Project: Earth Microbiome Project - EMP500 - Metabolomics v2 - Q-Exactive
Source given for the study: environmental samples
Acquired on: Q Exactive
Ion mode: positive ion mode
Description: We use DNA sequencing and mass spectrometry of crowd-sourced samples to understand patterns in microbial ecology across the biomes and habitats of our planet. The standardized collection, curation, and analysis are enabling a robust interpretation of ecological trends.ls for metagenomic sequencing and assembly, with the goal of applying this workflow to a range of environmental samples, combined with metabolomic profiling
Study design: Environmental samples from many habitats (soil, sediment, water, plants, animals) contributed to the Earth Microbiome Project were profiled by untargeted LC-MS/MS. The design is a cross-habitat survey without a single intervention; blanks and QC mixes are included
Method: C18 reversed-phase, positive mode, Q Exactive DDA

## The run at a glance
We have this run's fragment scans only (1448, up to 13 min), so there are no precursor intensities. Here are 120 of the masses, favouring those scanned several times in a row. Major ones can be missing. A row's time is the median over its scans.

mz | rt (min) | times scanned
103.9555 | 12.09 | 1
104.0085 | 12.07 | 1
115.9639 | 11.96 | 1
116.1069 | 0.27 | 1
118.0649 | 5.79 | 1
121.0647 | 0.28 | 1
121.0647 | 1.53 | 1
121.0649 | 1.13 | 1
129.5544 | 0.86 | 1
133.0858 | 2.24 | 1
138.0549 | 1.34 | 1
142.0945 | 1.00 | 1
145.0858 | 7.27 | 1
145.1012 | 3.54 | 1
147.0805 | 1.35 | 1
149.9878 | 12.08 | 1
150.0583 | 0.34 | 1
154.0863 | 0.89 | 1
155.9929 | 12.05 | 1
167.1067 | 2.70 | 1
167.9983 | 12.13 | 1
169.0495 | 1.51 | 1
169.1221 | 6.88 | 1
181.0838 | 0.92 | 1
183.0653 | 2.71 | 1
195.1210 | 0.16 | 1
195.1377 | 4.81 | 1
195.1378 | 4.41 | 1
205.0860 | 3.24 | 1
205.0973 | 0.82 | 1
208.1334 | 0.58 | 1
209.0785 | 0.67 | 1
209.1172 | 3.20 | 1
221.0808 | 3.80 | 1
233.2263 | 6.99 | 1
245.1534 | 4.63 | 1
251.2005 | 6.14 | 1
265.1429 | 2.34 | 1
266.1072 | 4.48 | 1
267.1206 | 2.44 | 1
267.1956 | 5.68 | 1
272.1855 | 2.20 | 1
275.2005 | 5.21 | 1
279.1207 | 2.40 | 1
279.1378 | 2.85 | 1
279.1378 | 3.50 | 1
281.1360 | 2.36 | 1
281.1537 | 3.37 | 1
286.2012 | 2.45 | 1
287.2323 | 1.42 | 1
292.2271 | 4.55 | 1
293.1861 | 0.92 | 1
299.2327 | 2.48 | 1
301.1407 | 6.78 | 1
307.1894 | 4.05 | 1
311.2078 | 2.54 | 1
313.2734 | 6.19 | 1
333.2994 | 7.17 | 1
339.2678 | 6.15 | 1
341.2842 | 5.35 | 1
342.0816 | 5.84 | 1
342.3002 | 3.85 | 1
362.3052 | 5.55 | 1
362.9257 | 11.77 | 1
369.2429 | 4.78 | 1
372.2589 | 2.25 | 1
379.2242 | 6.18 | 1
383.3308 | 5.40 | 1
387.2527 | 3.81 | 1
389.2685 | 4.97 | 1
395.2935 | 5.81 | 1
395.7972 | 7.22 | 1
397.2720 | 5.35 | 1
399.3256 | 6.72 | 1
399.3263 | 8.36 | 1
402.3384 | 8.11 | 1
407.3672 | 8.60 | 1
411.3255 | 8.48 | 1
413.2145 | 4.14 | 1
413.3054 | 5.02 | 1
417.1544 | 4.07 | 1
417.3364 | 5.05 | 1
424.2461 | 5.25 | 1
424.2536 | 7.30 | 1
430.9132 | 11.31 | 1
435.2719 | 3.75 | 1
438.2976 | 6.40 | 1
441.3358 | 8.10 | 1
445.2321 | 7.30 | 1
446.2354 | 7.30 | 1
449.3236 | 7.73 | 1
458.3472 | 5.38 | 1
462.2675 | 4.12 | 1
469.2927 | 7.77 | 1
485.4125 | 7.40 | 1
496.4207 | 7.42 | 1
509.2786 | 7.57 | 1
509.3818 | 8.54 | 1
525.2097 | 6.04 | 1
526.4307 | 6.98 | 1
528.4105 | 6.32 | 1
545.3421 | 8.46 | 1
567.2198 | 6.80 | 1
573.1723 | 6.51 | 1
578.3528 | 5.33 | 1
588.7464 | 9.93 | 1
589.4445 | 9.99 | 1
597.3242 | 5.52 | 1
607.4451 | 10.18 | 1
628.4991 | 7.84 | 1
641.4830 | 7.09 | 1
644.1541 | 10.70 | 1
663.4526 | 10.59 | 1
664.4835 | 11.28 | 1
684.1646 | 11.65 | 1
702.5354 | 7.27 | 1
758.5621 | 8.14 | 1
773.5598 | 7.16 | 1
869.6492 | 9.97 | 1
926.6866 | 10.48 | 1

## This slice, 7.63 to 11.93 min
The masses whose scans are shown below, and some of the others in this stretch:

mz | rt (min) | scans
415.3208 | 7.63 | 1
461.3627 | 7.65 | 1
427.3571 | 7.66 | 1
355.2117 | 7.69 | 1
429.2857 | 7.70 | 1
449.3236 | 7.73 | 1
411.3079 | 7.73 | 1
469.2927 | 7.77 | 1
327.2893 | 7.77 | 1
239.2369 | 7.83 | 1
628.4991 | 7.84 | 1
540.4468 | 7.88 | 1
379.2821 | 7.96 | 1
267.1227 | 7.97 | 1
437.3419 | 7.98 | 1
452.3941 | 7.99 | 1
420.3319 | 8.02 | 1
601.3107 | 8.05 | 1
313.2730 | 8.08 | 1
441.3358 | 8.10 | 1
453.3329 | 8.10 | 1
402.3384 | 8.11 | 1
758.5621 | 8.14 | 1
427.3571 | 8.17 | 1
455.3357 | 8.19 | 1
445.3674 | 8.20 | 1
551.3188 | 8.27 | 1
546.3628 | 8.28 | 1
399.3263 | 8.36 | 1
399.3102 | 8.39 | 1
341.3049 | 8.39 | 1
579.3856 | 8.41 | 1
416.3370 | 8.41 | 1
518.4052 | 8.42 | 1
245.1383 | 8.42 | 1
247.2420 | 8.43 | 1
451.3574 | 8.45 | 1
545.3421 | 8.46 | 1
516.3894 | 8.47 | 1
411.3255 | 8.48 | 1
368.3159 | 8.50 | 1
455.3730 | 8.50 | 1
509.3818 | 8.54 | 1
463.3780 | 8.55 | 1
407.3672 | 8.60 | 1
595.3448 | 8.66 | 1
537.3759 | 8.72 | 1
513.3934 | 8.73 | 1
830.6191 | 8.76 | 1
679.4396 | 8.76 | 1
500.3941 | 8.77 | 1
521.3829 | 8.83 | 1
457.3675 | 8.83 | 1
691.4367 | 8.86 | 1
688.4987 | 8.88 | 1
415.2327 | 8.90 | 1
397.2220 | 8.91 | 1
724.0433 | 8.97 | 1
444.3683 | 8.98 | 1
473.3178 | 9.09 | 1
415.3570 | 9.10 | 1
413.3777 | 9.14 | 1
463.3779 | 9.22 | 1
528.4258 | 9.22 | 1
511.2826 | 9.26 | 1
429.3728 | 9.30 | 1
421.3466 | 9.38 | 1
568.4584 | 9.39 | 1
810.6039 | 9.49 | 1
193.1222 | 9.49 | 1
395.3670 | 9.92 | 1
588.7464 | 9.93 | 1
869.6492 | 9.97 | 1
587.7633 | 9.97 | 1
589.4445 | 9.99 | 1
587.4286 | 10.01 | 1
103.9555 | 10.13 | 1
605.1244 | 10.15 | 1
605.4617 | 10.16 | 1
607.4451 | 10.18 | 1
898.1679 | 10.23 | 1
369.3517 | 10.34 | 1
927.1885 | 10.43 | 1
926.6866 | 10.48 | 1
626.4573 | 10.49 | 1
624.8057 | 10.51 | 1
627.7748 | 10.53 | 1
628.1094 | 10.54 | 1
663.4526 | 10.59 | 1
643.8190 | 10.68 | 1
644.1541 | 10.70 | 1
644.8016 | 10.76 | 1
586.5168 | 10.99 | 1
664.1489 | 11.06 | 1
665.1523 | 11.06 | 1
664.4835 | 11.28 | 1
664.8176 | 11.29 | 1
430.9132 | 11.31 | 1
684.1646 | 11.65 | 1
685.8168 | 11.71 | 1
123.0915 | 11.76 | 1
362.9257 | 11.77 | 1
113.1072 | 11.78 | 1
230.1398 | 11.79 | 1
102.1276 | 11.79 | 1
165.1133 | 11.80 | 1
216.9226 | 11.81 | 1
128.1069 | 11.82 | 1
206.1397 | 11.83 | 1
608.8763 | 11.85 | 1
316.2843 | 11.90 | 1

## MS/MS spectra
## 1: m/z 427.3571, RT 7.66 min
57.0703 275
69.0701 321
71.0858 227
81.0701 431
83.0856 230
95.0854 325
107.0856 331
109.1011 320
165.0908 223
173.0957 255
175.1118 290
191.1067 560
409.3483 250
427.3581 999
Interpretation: Low-mass fragments fit 109.1011 C8H13+, 107.0856 C8H11+, 95.0854 C7H11+, 83.0856 C6H11+, 81.0701 C6H9+, 71.0858 C5H11+, 69.0701 C5H9+, 57.0703 C4H9+. No confident formula. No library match.

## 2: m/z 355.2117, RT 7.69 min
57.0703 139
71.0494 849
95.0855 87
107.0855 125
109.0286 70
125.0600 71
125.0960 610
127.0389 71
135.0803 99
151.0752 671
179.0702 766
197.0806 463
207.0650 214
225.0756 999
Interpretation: Likely formula C19H30O6 ([M+H]+, ion C19H31O6+). Confidence 0.82.
Peaks:
  57.0703 = C4H9+
  71.0494 = C4H7O+
  95.0855 = C7H11+
  107.0855 = C8H11+
  109.0286 = C6H5O2+
  125.0600 = C7H9O2+
  125.0960 = C8H13O+
  127.0389 = C6H7O3+
  135.0803 = C9H11O+
  151.0752 = C9H11O2+
  179.0702 = C10H11O3+
  197.0806 = C10H13O4+
  225.0756 = C11H13O5+

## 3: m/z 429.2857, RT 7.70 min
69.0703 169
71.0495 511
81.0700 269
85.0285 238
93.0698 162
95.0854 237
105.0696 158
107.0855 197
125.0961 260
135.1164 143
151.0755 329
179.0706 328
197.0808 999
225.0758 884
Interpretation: Likely formula C23H40O7 ([M+H]+, ion C23H41O7+). A better scan would help confirm this. Confidence 0.81.
Peaks:
  69.0703 = C5H9+
  71.0495 = C4H7O+
  81.0700 = C6H9+
  85.0285 = C4H5O2+
  93.0698 = C7H9+
  95.0854 = C7H11+
  105.0696 = C8H9+
  107.0855 = C8H11+
  125.0961 = C8H13O+
  135.1164 = C10H15+
  151.0755 = C9H11O2+
  179.0706 = C10H11O3+
  197.0808 = C10H13O4+
  225.0758 = C11H13O5+

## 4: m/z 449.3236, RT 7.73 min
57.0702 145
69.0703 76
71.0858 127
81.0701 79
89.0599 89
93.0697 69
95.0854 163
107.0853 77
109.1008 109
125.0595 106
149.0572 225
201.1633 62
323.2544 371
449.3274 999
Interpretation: Low-mass fragments fit 125.0595 C7H9O2+, 109.1008 C8H13+, 107.0853 C8H11+, 95.0854 C7H11+, 93.0697 C7H9+, 89.0599 C4H9O2+, 81.0701 C6H9+, 71.0858 C5H11+, 69.0703 C5H9+, 57.0702 C4H9+. No confident formula. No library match.

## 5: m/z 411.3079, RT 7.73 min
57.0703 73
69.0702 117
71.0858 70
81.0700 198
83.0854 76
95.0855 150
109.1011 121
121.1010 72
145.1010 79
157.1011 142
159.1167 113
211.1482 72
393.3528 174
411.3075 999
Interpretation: Low-mass fragments fit 159.1167 C12H15+, 157.1011 C12H13+, 145.1010 C11H13+, 121.1010 C9H13+, 109.1011 C8H13+, 95.0855 C7H11+, 83.0854 C6H11+, 81.0700 C6H9+, 71.0858 C5H11+, 69.0702 C5H9+, 57.0703 C4H9+. No confident formula. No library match.

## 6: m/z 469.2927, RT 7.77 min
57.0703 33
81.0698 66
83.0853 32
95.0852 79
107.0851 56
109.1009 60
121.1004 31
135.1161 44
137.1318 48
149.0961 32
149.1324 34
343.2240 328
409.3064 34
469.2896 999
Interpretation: Low-mass fragments fit 149.1324 C11H17+, 149.0961 C10H13O+, 109.1009 C8H13+, 107.0851 C8H11+, 95.0852 C7H11+, 83.0853 C6H11+, 81.0698 C6H9+, 57.0703 C4H9+. No confident formula. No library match.

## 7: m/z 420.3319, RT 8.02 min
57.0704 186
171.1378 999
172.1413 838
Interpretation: Likely Triethylene glycol bis(2-ethylhexanoate), CCCCC(CC)C(=O)OCCOCCOCCOC(=O)C(CC)CCCC (C22H42O6, [M+NH4]+). Confidence 0.84.
Chance of each structure for C22H42O6 [M+NH4]+:
  Triethylene glycol bis(2-ethylhexanoate), CCCCC(CC)C(=O)OCCOCCOCCOC(=O)C(CC)CCCC: 84%
  other: 16%
Peaks:
  57.0704 = C4H9+ (*CCCC)
  171.1378 = C10H19O2+ (*CCOC(=O)C(CC)CCCC)

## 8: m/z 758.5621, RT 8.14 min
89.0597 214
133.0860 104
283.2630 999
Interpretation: Likely CCCCCCCCCCCCCCCC(=O)OCCOCCOCCOCCOCCOCCOCCOCCOCCOCCOCCO or a close isomer (C38H76O13, [M+NH4]+). Confidence 0.72.
Peaks:
  89.0597 = C4H9O2+
  133.0860 = C6H13O3+
  283.2630 = C18H35O2+

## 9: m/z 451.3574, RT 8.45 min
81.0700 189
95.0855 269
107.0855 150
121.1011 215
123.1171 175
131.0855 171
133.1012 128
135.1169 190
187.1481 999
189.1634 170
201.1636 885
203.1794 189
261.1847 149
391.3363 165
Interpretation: The ion is C31H47O2+. Confidence 1.00. Likely class: Prenol lipids.
Peaks:
  81.0700 = C6H9+
  95.0855 = C7H11+
  107.0855 = C8H11+
  121.1011 = C9H13+
  123.1171 = C9H15+
  131.0855 = C10H11+
  133.1012 = C10H13+
  135.1169 = C10H15+
  187.1481 = C14H19+
  189.1634 = C14H21+
  201.1636 = C15H21+
  203.1794 = C15H23+
  261.1847 = C17H25O2+
  391.3363 = C29H43+ loss of C2H4O2

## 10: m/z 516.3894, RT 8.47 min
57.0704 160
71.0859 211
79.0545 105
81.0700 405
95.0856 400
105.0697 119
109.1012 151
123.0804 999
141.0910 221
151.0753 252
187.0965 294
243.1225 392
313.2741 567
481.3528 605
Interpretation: The ion is C28H54NO7+. Confidence 0.98. Likely class: Glycerolipids.
Peaks:
  57.0704 = C4H9+
  71.0859 = C5H11+
  79.0545 = C6H7+
  81.0700 = C6H9+
  95.0856 = C7H11+
  105.0697 = C8H9+
  109.1012 = C8H13+
  123.0804 = C8H11O+
  141.0910 = C8H13O2+
  151.0753 = C9H11O2+
  187.0965 = C9H15O4+
  243.1225 = C12H19O5+
  313.2741 = C19H37O3+
  481.3528 = C28H49O6+ loss of H2O + NH3

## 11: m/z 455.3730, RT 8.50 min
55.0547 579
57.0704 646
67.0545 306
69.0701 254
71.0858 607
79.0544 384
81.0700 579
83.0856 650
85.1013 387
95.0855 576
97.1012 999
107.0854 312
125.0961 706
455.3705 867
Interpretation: Tentative composition C27H51O5+. Confidence 0.88.
Peaks:
  55.0547 = C4H7+
  57.0704 = C4H9+
  67.0545 = C5H7+
  69.0701 = C5H9+
  71.0858 = C5H11+
  79.0544 = C6H7+
  81.0700 = C6H9+
  83.0856 = C6H11+
  85.1013 = C6H13+
  95.0855 = C7H11+
  97.1012 = C7H13+
  107.0854 = C8H11+
  125.0961 = C8H13O+
  455.3705 = precursor

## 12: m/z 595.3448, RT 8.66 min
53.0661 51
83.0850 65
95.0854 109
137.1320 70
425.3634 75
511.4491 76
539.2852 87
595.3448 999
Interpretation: Tentative composition C30H52NaO10+. Confidence 0.65.
Chance of each structure for C30H52O10 [M+Na]+:
  CC(C)CCCCCCCCCCCCCCC(=O)OC(C)C(=O)OC(C)C(=O)OC(C)C(=O)OC(C)C(=O)O: 17%
  other: 83%
Peaks:
  83.0850 = C6H11+
  95.0854 = C7H11+
  137.1320 = C10H17+
  425.3634 = C26H49O4+
  595.3448 = precursor

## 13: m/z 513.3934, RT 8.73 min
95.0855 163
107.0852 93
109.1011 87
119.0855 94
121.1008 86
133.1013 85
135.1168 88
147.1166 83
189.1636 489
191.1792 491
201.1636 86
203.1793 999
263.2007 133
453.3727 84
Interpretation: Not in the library, but it fragments like Oleanolic acid 3-acetate (CC(=O)OC1CCC2(C)C(CCC3(C)C2CC=C2C4CC(C)(C)CCC4(C(=O)O)CCC23C)C1(C)C) offset by +14.0157 = +CH2. 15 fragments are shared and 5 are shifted. Likely C33H52O4, observed as [M+H]+. Probably one more CH2 (methylated form or homolog); the site is not known. The link is tentative.
Peaks:
  95.0855 = C7H11+
  107.0852 = C8H11+
  109.1011 = C8H13+
  119.0855 = C9H11+
  121.1008 = C9H13+
  133.1013 = C10H13+
  135.1168 = C10H15+
  147.1166 = C11H15+
  189.1636 = C14H21+
  191.1792 = C14H23+
  201.1636 = C15H21+
  203.1793 = C15H23+
  263.2007 = C17H27O2+
  453.3727 = C31H49O2+ loss of C2H4O2

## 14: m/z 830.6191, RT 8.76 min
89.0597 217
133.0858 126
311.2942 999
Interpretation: Likely CCCCCCCCCCCCCCCCCC(=O)OCCOCCOCCOCCOCCOCCOCCOCCOCCOCCOCCOCCO or a close isomer (C42H84O14, [M+NH4]+). Confidence 0.71. Likely class: Fatty Acyls.
Peaks:
  89.0597 = C4H9O2+
  133.0858 = C6H13O3+
  311.2942 = C20H39O2+

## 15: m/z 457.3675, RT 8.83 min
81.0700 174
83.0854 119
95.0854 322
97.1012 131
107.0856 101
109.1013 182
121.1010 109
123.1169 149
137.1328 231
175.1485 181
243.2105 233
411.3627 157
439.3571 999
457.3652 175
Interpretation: The ion is C30H49O3+. Confidence 1.00.
Peaks:
  81.0700 = C6H9+
  83.0854 = C6H11+
  95.0854 = C7H11+
  97.1012 = C7H13+
  107.0856 = C8H11+
  109.1013 = C8H13+
  121.1010 = C9H13+
  123.1169 = C9H15+
  137.1328 = C10H17+
  175.1485 = C13H19+
  243.2105 = C18H27+
  411.3627 = C29H47O+ loss of CH2O2
  439.3571 = C30H47O2+ loss of H2O
  457.3652 = precursor

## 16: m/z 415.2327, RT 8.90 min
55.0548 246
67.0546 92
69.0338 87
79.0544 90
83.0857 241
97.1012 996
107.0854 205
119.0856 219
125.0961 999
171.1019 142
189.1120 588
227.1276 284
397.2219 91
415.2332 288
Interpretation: The ion is C21H35O8+. Confidence 0.94.
Peaks:
  55.0548 = C4H7+
  67.0546 = C5H7+
  69.0338 = C4H5O+
  79.0544 = C6H7+
  83.0857 = C6H11+
  97.1012 = C7H13+
  107.0854 = C8H11+
  119.0856 = C9H11+
  125.0961 = C8H13O+
  171.1019 = C9H15O3+
  189.1120 = C9H17O4+
  227.1276 = C12H19O4+
  397.2219 = C21H33O7+ loss of H2O
  415.2332 = precursor

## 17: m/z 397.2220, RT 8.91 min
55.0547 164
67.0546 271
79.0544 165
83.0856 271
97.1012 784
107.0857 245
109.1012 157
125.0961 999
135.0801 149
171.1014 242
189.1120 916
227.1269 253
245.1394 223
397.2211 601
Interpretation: The ion is C21H33O7+. This ion alone may not settle the call. Confidence 0.92.
Peaks:
  55.0547 = C4H7+
  67.0546 = C5H7+
  79.0544 = C6H7+
  83.0856 = C6H11+
  97.1012 = C7H13+
  107.0857 = C8H11+
  109.1012 = C8H13+
  125.0961 = C8H13O+
  135.0801 = C9H11O+
  171.1014 = C9H15O3+
  189.1120 = C9H17O4+
  227.1269 = C12H19O4+
  397.2211 = precursor

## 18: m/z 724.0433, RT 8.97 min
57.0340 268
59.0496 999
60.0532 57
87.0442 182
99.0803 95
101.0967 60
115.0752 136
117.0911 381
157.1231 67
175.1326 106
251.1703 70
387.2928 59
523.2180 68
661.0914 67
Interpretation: Low-mass fragments fit 117.0911 C6H13O2+, 115.0752 C6H11O2+, 99.0803 C6H11O+, 87.0442 C4H7O2+, 57.0340 C3H5O+. No confident formula. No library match.

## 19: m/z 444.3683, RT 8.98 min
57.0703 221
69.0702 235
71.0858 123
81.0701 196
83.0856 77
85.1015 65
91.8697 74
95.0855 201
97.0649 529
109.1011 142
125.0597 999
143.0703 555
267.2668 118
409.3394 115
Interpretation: The ion is C25H50NO5+. Confidence 1.00.
Peaks:
  57.0703 = C4H9+
  69.0702 = C5H9+
  71.0858 = C5H11+
  81.0701 = C6H9+
  83.0856 = C6H11+
  85.1015 = C6H13+
  95.0855 = C7H11+
  97.0649 = C6H9O+
  109.1011 = C8H13+
  125.0597 = C7H9O2+
  143.0703 = C7H11O3+

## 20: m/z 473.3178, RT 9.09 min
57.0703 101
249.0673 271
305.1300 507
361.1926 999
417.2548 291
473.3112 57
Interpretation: Likely formula C29H45O3P ([M+H]+, ion C29H46O3P+). Confidence 0.92.
Chance of each structure for C29H45O3P [M+H]+:
  CC(C)(C)c1ccc(OP(C)(=O)Oc2ccc(C(C)(C)C)cc2C(C)(C)C)c(C(C)(C)C)c1: 25%
  bis(2,4-ditert-butylphenyl) methyl phosphite, COP(Oc1ccc(C(C)(C)C)cc1C(C)(C)C)Oc1ccc(C(C)(C)C)cc1C(C)(C)C: 14%
  Cc1cc(C(C)(C)C)c(OP(O)Oc2ccc(C(C)(C)C)cc2C(C)(C)C)c(C(C)(C)C)c1: 11%
  other: 50%
Peaks:
  57.0703 = C4H9+
  249.0673 = C13H14O3P+
  305.1300 = C17H22O3P+
  361.1926 = C21H30O3P+
  417.2548 = C25H38O3P+ loss of C4H8

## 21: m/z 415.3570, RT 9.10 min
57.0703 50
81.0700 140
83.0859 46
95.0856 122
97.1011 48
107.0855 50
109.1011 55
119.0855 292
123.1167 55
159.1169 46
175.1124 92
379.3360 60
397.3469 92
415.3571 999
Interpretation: Likely formula C28H46O2 ([M+H]+, ion C28H47O2+). Confidence 0.83. Likely class: Steroids and steroid derivatives.
Chance of each structure for C28H46O2 [M+H]+:
  7-Ketocampesterol, CC(C)C(C)CCC(C)C1CCC2C3C(=O)C=C4CC(O)CCC4(C)C3CCC12C: 12%
  CC(C)C(C)CCC(C)C1CCC2C3C(C=O)=C4CC(O)CCC4(C)C3CCC12C: 10%
  5a-Campestan-3,6-dion, CC(C)C(C)CCC(C)C1CCC2C3CC(=O)C4CC(=O)CCC4(C)C3CCC12C: 4%
  CCC(CCCC1CCC2C3C(=O)C=C4CC(O)CCC4(C)C3CCC12C)C(C)C: 4%
  CC(CCCC(C)(C)C)C1CCC2C3C(=O)C=C4CC(O)CCC4(C)C3CCC12C: 3%
  other: 67%
Peaks:
  57.0703 = C4H9+
  81.0700 = C6H9+
  83.0859 = C6H11+
  95.0856 = C7H11+
  97.1011 = C7H13+
  107.0855 = C8H11+
  109.1011 = C8H13+
  119.0855 = C9H11+
  123.1167 = C9H15+
  159.1169 = C12H15+
  175.1124 = C12H15O+
  379.3360 = C28H43+ loss of 2 H2O
  397.3469 = C28H45O+ loss of H2O
  415.3571 = precursor

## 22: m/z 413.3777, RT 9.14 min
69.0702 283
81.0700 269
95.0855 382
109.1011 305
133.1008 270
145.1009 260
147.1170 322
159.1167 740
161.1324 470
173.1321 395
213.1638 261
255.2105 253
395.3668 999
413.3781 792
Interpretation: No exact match. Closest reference: 7alpha-Hydroxycholesterol, CC(C)CCCC(C)C1CCC2C3C(O)C=C4CC(O)CCC4(C)C3CCC12C ([M+H-H2O]+ 385.3465), shifted by +28.0313 (+C2H4). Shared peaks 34, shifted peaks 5. Ion formula C29H49O+.
Peaks:
  69.0702 = C5H9+
  81.0700 = C6H9+
  95.0855 = C7H11+
  109.1011 = C8H13+
  133.1008 = C10H13+
  145.1009 = C11H13+
  147.1170 = C11H15+
  159.1167 = C12H15+
  161.1324 = C12H17+
  173.1321 = C13H17+
  213.1638 = C16H21+
  255.2105 = C19H27+
  395.3668 = C29H47+ loss of H2O
  413.3781 = precursor

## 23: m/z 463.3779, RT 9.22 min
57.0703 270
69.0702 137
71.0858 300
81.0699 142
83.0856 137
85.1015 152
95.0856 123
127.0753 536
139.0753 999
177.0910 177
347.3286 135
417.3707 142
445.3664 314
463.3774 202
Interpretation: The ion is C29H51O4+. Confidence 0.98.
Peaks:
  57.0703 = C4H9+
  69.0702 = C5H9+
  71.0858 = C5H11+
  81.0699 = C6H9+
  83.0856 = C6H11+
  85.1015 = C6H13+
  95.0856 = C7H11+
  127.0753 = C7H11O2+
  139.0753 = C8H11O2+
  177.0910 = C11H13O2+
  445.3664 = C29H49O3+ loss of H2O
  463.3774 = precursor

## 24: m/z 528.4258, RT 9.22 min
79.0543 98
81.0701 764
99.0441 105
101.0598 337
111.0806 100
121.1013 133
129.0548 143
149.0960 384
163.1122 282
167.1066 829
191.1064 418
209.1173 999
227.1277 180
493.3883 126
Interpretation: The ion is C30H58NO6+. Confidence 0.98.
Peaks:
  79.0543 = C6H7+
  81.0701 = C6H9+
  99.0441 = C5H7O2+
  101.0598 = C5H9O2+
  111.0806 = C7H11O+
  121.1013 = C9H13+
  129.0548 = C6H9O3+
  149.0960 = C10H13O+
  163.1122 = C11H15O+
  167.1066 = C10H15O2+
  191.1064 = C12H15O2+
  209.1173 = C12H17O3+
  227.1277 = C12H19O4+
  493.3883 = C30H53O5+ loss of H2O + NH3

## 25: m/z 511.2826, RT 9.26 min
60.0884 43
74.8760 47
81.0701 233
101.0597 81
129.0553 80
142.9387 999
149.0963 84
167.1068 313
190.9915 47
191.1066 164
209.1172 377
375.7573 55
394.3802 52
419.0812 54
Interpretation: Low-mass fragments fit 167.1068 C10H15O2+, 149.0963 C10H13O+, 101.0597 C5H9O2+, 81.0701 C6H9+. No confident formula. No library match.

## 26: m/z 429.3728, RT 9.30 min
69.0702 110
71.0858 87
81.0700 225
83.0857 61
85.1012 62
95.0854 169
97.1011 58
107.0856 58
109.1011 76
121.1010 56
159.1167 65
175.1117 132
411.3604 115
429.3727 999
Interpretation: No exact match. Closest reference: cholestan-6-oxo-3,5-diol (LMST01010126), CC(C)CCCC(C)C1CCC2C3CC(=O)C4(O)CC(O)CCC4(C)C3CCC12C ([M+H-H2O]+ 401.3414), shifted by +28.0313 (+C2H4). 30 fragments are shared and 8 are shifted. That gives C29H49O2+. The link is tentative.
Peaks:
  69.0702 = C5H9+
  71.0858 = C5H11+
  81.0700 = C6H9+
  83.0857 = C6H11+
  85.1012 = C6H13+
  95.0854 = C7H11+
  97.1011 = C7H13+
  107.0856 = C8H11+
  109.1011 = C8H13+
  121.1010 = C9H13+
  159.1167 = C12H15+
  175.1117 = C12H15O+
  429.3727 = precursor

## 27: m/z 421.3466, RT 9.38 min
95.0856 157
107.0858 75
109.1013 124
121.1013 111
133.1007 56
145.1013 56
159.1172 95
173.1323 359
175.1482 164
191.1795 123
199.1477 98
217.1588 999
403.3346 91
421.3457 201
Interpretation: The ion is C30H45O+. Confidence 0.98.
Peaks:
  95.0856 = C7H11+
  107.0858 = C8H11+
  109.1013 = C8H13+
  121.1013 = C9H13+
  133.1007 = C10H13+
  145.1013 = C11H13+
  159.1172 = C12H15+
  173.1323 = C13H17+
  175.1482 = C13H19+
  191.1795 = C14H23+
  199.1477 = C15H19+
  217.1588 = C15H21O+
  403.3346 = C30H43+ loss of H2O
  421.3457 = precursor

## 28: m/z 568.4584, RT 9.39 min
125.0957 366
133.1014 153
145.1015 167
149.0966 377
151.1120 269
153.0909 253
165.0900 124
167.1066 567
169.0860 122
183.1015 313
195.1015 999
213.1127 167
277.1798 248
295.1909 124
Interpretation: Likely formula C33H58O6 ([M+NH4]+, ion C33H62NO6+). Confidence 0.95.
Peaks:
  125.0957 = C8H13O+
  133.1014 = C10H13+
  145.1015 = C11H13+
  149.0966 = C10H13O+
  151.1120 = C10H15O+
  153.0909 = C9H13O2+
  165.0900 = C10H13O2+
  167.1066 = C10H15O2+
  169.0860 = C9H13O3+
  183.1015 = C10H15O3+
  195.1015 = C11H15O3+
  213.1127 = C11H17O4+
  277.1798 = C17H25O3+
  295.1909 = C17H27O4+

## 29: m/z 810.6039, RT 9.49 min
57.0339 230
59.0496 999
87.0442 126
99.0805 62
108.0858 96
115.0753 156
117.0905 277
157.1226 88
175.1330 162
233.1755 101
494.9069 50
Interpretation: Low-mass fragments fit 157.1226 C9H17O2+, 117.0905 C6H13O2+, 115.0753 C6H11O2+, 99.0805 C6H11O+, 87.0442 C4H7O2+, 59.0496 C3H7O+, 57.0339 C3H5O+. No confident formula. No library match.

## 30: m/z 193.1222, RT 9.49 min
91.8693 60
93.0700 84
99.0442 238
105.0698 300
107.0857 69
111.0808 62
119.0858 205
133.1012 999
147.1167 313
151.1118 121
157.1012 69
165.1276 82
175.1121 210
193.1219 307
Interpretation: The ion is C12H17O2+. Confidence 1.00.
Peaks:
  93.0700 = C7H9+
  99.0442 = C5H7O2+ loss of C7H10
  105.0698 = C8H9+ loss of C4H8O2
  107.0857 = C8H11+ loss of C4H6O2
  111.0808 = C7H11O+ loss of C5H6O
  119.0858 = C9H11+ loss of C3H6O2
  133.1012 = C10H13+ loss of C2H4O2
  147.1167 = C11H15+ loss of CH2O2
  151.1118 = C10H15O+ loss of C2H2O
  157.1012 = C12H13+ loss of 2 H2O
  165.1276 = C11H17O+ loss of CO
  175.1121 = C12H15O+ loss of H2O
  193.1219 = precursor

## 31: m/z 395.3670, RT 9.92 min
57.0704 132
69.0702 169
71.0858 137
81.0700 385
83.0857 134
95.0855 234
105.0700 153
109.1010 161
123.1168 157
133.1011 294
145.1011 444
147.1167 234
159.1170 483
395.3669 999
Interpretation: The ion is C29H47+. Confidence 0.99.
Peaks:
  57.0704 = C4H9+
  69.0702 = C5H9+
  71.0858 = C5H11+
  81.0700 = C6H9+
  83.0857 = C6H11+
  95.0855 = C7H11+
  105.0700 = C8H9+
  109.1010 = C8H13+
  123.1168 = C9H15+
  133.1011 = C10H13+
  145.1011 = C11H13+
  147.1167 = C11H15+
  159.1170 = C12H15+
  395.3669 = precursor

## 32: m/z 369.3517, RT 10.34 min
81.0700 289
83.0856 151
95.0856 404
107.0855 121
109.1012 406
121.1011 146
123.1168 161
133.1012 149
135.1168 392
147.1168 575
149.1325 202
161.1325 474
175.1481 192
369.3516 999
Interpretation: The ion is C27H45+. Confidence 1.00. Likely class: Steroids and steroid derivatives.
Peaks:
  81.0700 = C6H9+
  83.0856 = C6H11+
  95.0856 = C7H11+
  107.0855 = C8H11+
  109.1012 = C8H13+
  121.1011 = C9H13+
  123.1168 = C9H15+
  133.1012 = C10H13+
  135.1168 = C10H15+
  147.1168 = C11H15+
  149.1325 = C11H17+
  161.1325 = C12H17+
  175.1481 = C13H19+
  369.3516 = precursor

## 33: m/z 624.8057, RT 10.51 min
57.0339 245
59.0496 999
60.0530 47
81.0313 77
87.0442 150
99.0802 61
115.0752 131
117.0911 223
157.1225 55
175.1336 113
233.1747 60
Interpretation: Low-mass fragments fit 157.1225 C9H17O2+, 117.0911 C6H13O2+, 115.0752 C6H11O2+, 99.0802 C6H11O+, 87.0442 C4H7O2+, 59.0496 C3H7O+, 57.0339 C3H5O+. No confident formula. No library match.

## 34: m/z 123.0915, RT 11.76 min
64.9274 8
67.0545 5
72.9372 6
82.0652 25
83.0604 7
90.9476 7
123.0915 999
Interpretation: The ion is C7H11N2+. Confidence 0.99.
Peaks:
  67.0545 = C5H7+ loss of C2H4N2
  82.0652 = C5H8N+ loss of C2H3N
  83.0604 = C4H7N2+ loss of C3H4
  123.0915 = precursor

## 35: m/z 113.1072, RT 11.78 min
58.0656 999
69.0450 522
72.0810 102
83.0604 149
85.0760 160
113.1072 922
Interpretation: Likely formula C6H12N2 ([M+H]+, ion C6H13N2+). Confidence 0.81. Likely class: Organonitrogen compounds.
Chance of each structure for C6H13N2 [M]+:
  cyanomethyl-ethyl-dimethylazanium, CC[N+](C)(C)CC#N: 15%
  other: 85%
Peaks:
  58.0656 = C3H8N+ loss of C3H5N
  69.0450 = C3H5N2+ loss of C3H8
  72.0810 = C4H10N+ loss of C2H3N
  83.0604 = C4H7N2+ loss of C2H6
  85.0760 = C4H9N2+ loss of C2H4
  113.1072 = precursor

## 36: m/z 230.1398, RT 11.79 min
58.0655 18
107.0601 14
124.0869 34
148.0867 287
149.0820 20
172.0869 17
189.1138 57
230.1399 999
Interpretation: The ion is C12H16N5+. Confidence 1.00. Likely class: Diazines.
Peaks:
  58.0655 = C3H8N+
  107.0601 = C6H7N2+
  124.0869 = C6H10N3+
  148.0867 = C8H10N3+ loss of C4H6N2
  149.0820 = C7H9N4+ loss of C5H7N
  172.0869 = C10H10N3+ loss of C2H6N2
  189.1138 = C10H13N4+ loss of C2H3N
  230.1399 = precursor

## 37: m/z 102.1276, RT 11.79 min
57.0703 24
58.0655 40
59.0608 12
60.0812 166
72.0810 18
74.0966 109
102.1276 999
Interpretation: The ion is C6H16N+. Confidence 1.00.
Peaks:
  57.0703 = C4H9+ loss of C2H7N
  58.0655 = C3H8N+ loss of C3H8
  60.0812 = C3H10N+ loss of C3H6
  72.0810 = C4H10N+ loss of C2H6
  74.0966 = C4H12N+ loss of C2H4
  102.1276 = precursor

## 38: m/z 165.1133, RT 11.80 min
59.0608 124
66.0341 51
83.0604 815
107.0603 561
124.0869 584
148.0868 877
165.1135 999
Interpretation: The ion is C8H13N4+. Confidence 1.00.
Peaks:
  59.0608 = C2H7N2+
  66.0341 = C4H4N+ loss of C4H9N3
  83.0604 = C4H7N2+ loss of C4H6N2
  107.0603 = C6H7N2+ loss of C2H6N2
  124.0869 = C6H10N3+ loss of C2H3N
  148.0868 = C8H10N3+ loss of NH3
  165.1135 = precursor

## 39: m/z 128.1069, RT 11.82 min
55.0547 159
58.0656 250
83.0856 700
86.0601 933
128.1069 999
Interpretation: The ion is C7H14NO+. Confidence 1.00.
Peaks:
  55.0547 = C4H7+ loss of C3H7NO
  58.0656 = C3H8N+ loss of C4H6O
  83.0856 = C6H11+ loss of CH3NO
  86.0601 = C4H8NO+ loss of C3H6
  128.1069 = precursor

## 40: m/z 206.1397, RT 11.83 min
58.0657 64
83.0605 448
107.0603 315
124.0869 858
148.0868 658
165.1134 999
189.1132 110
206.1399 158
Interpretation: The ion is C10H16N5+. Confidence 1.00.
Peaks:
  58.0657 = C3H8N+
  83.0605 = C4H7N2+
  107.0603 = C6H7N2+ loss of C4H9N3
  124.0869 = C6H10N3+ loss of C4H6N2
  148.0868 = C8H10N3+ loss of C2H6N2
  165.1134 = C8H13N4+ loss of C2H3N
  189.1132 = C10H13N4+ loss of NH3
  206.1399 = precursor

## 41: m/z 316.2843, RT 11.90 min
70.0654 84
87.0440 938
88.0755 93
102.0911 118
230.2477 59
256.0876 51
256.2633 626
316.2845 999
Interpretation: Likely formula C18H37NO3 ([M+H]+, ion C18H38NO3+). Confidence 0.81.
Chance of each structure for C18H37NO3 [M+H]+:
  2-[dodecyl(2-hydroxyethyl)amino]ethyl acetate, CCCCCCCCCCCCN(CCO)CCOC(C)=O: 57%
  other: 43%
Peaks:
  70.0654 = C4H8N+
  87.0440 = C4H7O2+
  88.0755 = C4H10NO+
  102.0911 = C5H12NO+
  230.2477 = C14H32NO+ loss of C4H6O2
  256.2633 = C16H34NO+ loss of C2H4O2
  316.2845 = precursor

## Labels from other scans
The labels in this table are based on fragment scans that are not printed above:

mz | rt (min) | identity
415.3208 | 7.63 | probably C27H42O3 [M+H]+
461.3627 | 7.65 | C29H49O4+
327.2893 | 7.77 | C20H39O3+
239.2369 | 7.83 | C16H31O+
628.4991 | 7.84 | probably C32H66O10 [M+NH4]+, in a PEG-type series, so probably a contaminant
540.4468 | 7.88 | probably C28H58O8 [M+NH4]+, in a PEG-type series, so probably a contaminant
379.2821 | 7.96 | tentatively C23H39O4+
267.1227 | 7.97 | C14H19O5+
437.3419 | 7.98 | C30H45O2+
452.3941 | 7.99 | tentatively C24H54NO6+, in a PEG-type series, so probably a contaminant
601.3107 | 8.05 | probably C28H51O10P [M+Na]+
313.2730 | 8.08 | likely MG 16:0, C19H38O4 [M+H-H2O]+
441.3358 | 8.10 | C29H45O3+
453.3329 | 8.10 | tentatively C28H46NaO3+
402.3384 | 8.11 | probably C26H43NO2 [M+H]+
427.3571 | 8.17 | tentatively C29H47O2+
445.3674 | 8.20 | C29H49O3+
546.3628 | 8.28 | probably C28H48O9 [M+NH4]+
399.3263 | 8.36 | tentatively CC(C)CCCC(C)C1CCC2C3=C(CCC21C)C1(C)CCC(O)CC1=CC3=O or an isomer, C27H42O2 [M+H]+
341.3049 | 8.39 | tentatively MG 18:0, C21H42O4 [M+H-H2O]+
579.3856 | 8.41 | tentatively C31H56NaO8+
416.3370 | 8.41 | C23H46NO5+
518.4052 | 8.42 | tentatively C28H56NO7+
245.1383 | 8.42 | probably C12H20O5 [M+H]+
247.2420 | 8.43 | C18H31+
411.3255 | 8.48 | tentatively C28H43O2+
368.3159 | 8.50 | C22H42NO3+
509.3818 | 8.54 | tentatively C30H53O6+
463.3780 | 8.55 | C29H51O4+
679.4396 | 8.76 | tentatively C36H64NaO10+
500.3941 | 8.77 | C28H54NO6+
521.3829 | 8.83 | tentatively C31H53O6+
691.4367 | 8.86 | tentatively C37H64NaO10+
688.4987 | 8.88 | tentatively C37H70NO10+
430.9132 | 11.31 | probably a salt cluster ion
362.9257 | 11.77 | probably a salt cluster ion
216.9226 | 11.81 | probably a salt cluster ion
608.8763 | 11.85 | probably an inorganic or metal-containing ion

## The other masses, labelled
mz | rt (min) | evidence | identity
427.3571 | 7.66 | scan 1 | unlabelled
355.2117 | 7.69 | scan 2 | probably C19H30O6 [M+H]+
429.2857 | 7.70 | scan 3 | probably C23H40O7 [M+H]+
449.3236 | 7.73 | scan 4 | unlabelled
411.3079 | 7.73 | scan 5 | unlabelled
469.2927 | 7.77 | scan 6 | unlabelled
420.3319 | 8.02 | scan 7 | likely Triethylene glycol bis(2-ethylhexanoate), C22H42O6 [M+NH4]+, usually a lab contaminant
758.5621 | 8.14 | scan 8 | likely CCCCCCCCCCCCCCCC(=O)OCCOCCOCCOCCOCCOCCOCCOCCOCCOCCOCCO or an isomer, C38H76O13 [M+NH4]+, usually a lab contaminant
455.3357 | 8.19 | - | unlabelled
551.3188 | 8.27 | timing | probably [M+Na]+ of the molecule that gives 546.3628 (C28H48O9)
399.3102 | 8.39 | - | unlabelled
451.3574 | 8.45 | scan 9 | C31H47O2+
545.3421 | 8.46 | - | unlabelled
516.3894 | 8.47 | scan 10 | C28H54NO7+
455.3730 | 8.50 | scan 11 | tentatively C27H51O5+
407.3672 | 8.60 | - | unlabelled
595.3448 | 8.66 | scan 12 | tentatively C30H52NaO10+
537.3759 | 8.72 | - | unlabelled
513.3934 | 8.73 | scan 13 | probably C33H52O4 [M+H]+
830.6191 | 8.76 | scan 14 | likely CCCCCCCCCCCCCCCCCC(=O)OCCOCCOCCOCCOCCOCCOCCOCCOCCOCCOCCOCCO or an isomer, C42H84O14 [M+NH4]+, usually a lab contaminant
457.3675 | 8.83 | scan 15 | C30H49O3+
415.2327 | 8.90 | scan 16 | C21H35O8+
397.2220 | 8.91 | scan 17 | probably C21H33O7+
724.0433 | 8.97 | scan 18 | unlabelled
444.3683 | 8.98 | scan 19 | C25H50NO5+
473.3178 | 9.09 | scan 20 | probably C29H45O3P [M+H]+
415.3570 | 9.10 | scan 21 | probably C28H46O2 [M+H]+
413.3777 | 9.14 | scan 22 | C29H49O+
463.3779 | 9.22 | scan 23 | C29H51O4+
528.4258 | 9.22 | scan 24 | C30H58NO6+
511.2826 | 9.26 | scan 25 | unlabelled
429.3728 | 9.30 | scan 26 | C29H49O2+
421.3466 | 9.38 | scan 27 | C30H45O+
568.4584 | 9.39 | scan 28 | probably C33H58O6 [M+NH4]+
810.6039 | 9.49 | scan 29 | unlabelled
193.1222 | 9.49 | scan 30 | C12H17O2+
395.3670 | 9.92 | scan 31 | C29H47+
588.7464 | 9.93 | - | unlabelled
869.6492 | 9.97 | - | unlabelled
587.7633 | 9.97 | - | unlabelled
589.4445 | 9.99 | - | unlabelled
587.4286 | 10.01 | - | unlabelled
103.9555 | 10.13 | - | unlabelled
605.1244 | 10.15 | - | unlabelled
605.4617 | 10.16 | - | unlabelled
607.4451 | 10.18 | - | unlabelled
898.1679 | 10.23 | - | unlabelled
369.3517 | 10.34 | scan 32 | C27H45+
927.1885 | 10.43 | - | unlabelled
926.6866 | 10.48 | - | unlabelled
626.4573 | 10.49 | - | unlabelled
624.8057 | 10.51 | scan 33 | unlabelled
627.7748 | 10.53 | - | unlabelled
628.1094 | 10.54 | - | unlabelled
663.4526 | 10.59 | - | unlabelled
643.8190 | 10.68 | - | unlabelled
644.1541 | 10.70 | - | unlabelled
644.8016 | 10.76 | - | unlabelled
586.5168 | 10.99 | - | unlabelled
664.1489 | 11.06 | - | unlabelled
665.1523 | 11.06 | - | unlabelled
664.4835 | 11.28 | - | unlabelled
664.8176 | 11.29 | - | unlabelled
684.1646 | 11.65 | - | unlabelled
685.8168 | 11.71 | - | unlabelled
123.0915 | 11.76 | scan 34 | C7H11N2+
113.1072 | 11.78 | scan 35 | probably C6H12N2 [M+H]+
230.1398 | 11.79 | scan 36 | C12H16N5+
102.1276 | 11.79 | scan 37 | C6H16N+
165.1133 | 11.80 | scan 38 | C8H13N4+
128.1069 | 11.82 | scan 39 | C7H14NO+
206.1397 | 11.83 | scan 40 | C10H16N5+
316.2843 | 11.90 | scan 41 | probably C18H37NO3 [M+H]+

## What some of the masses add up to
- At 8.28 min, 2 masses probably come from one molecule, C28H48O9: 546.3628 [M+NH4]+ and 551.3188 [M+Na]+.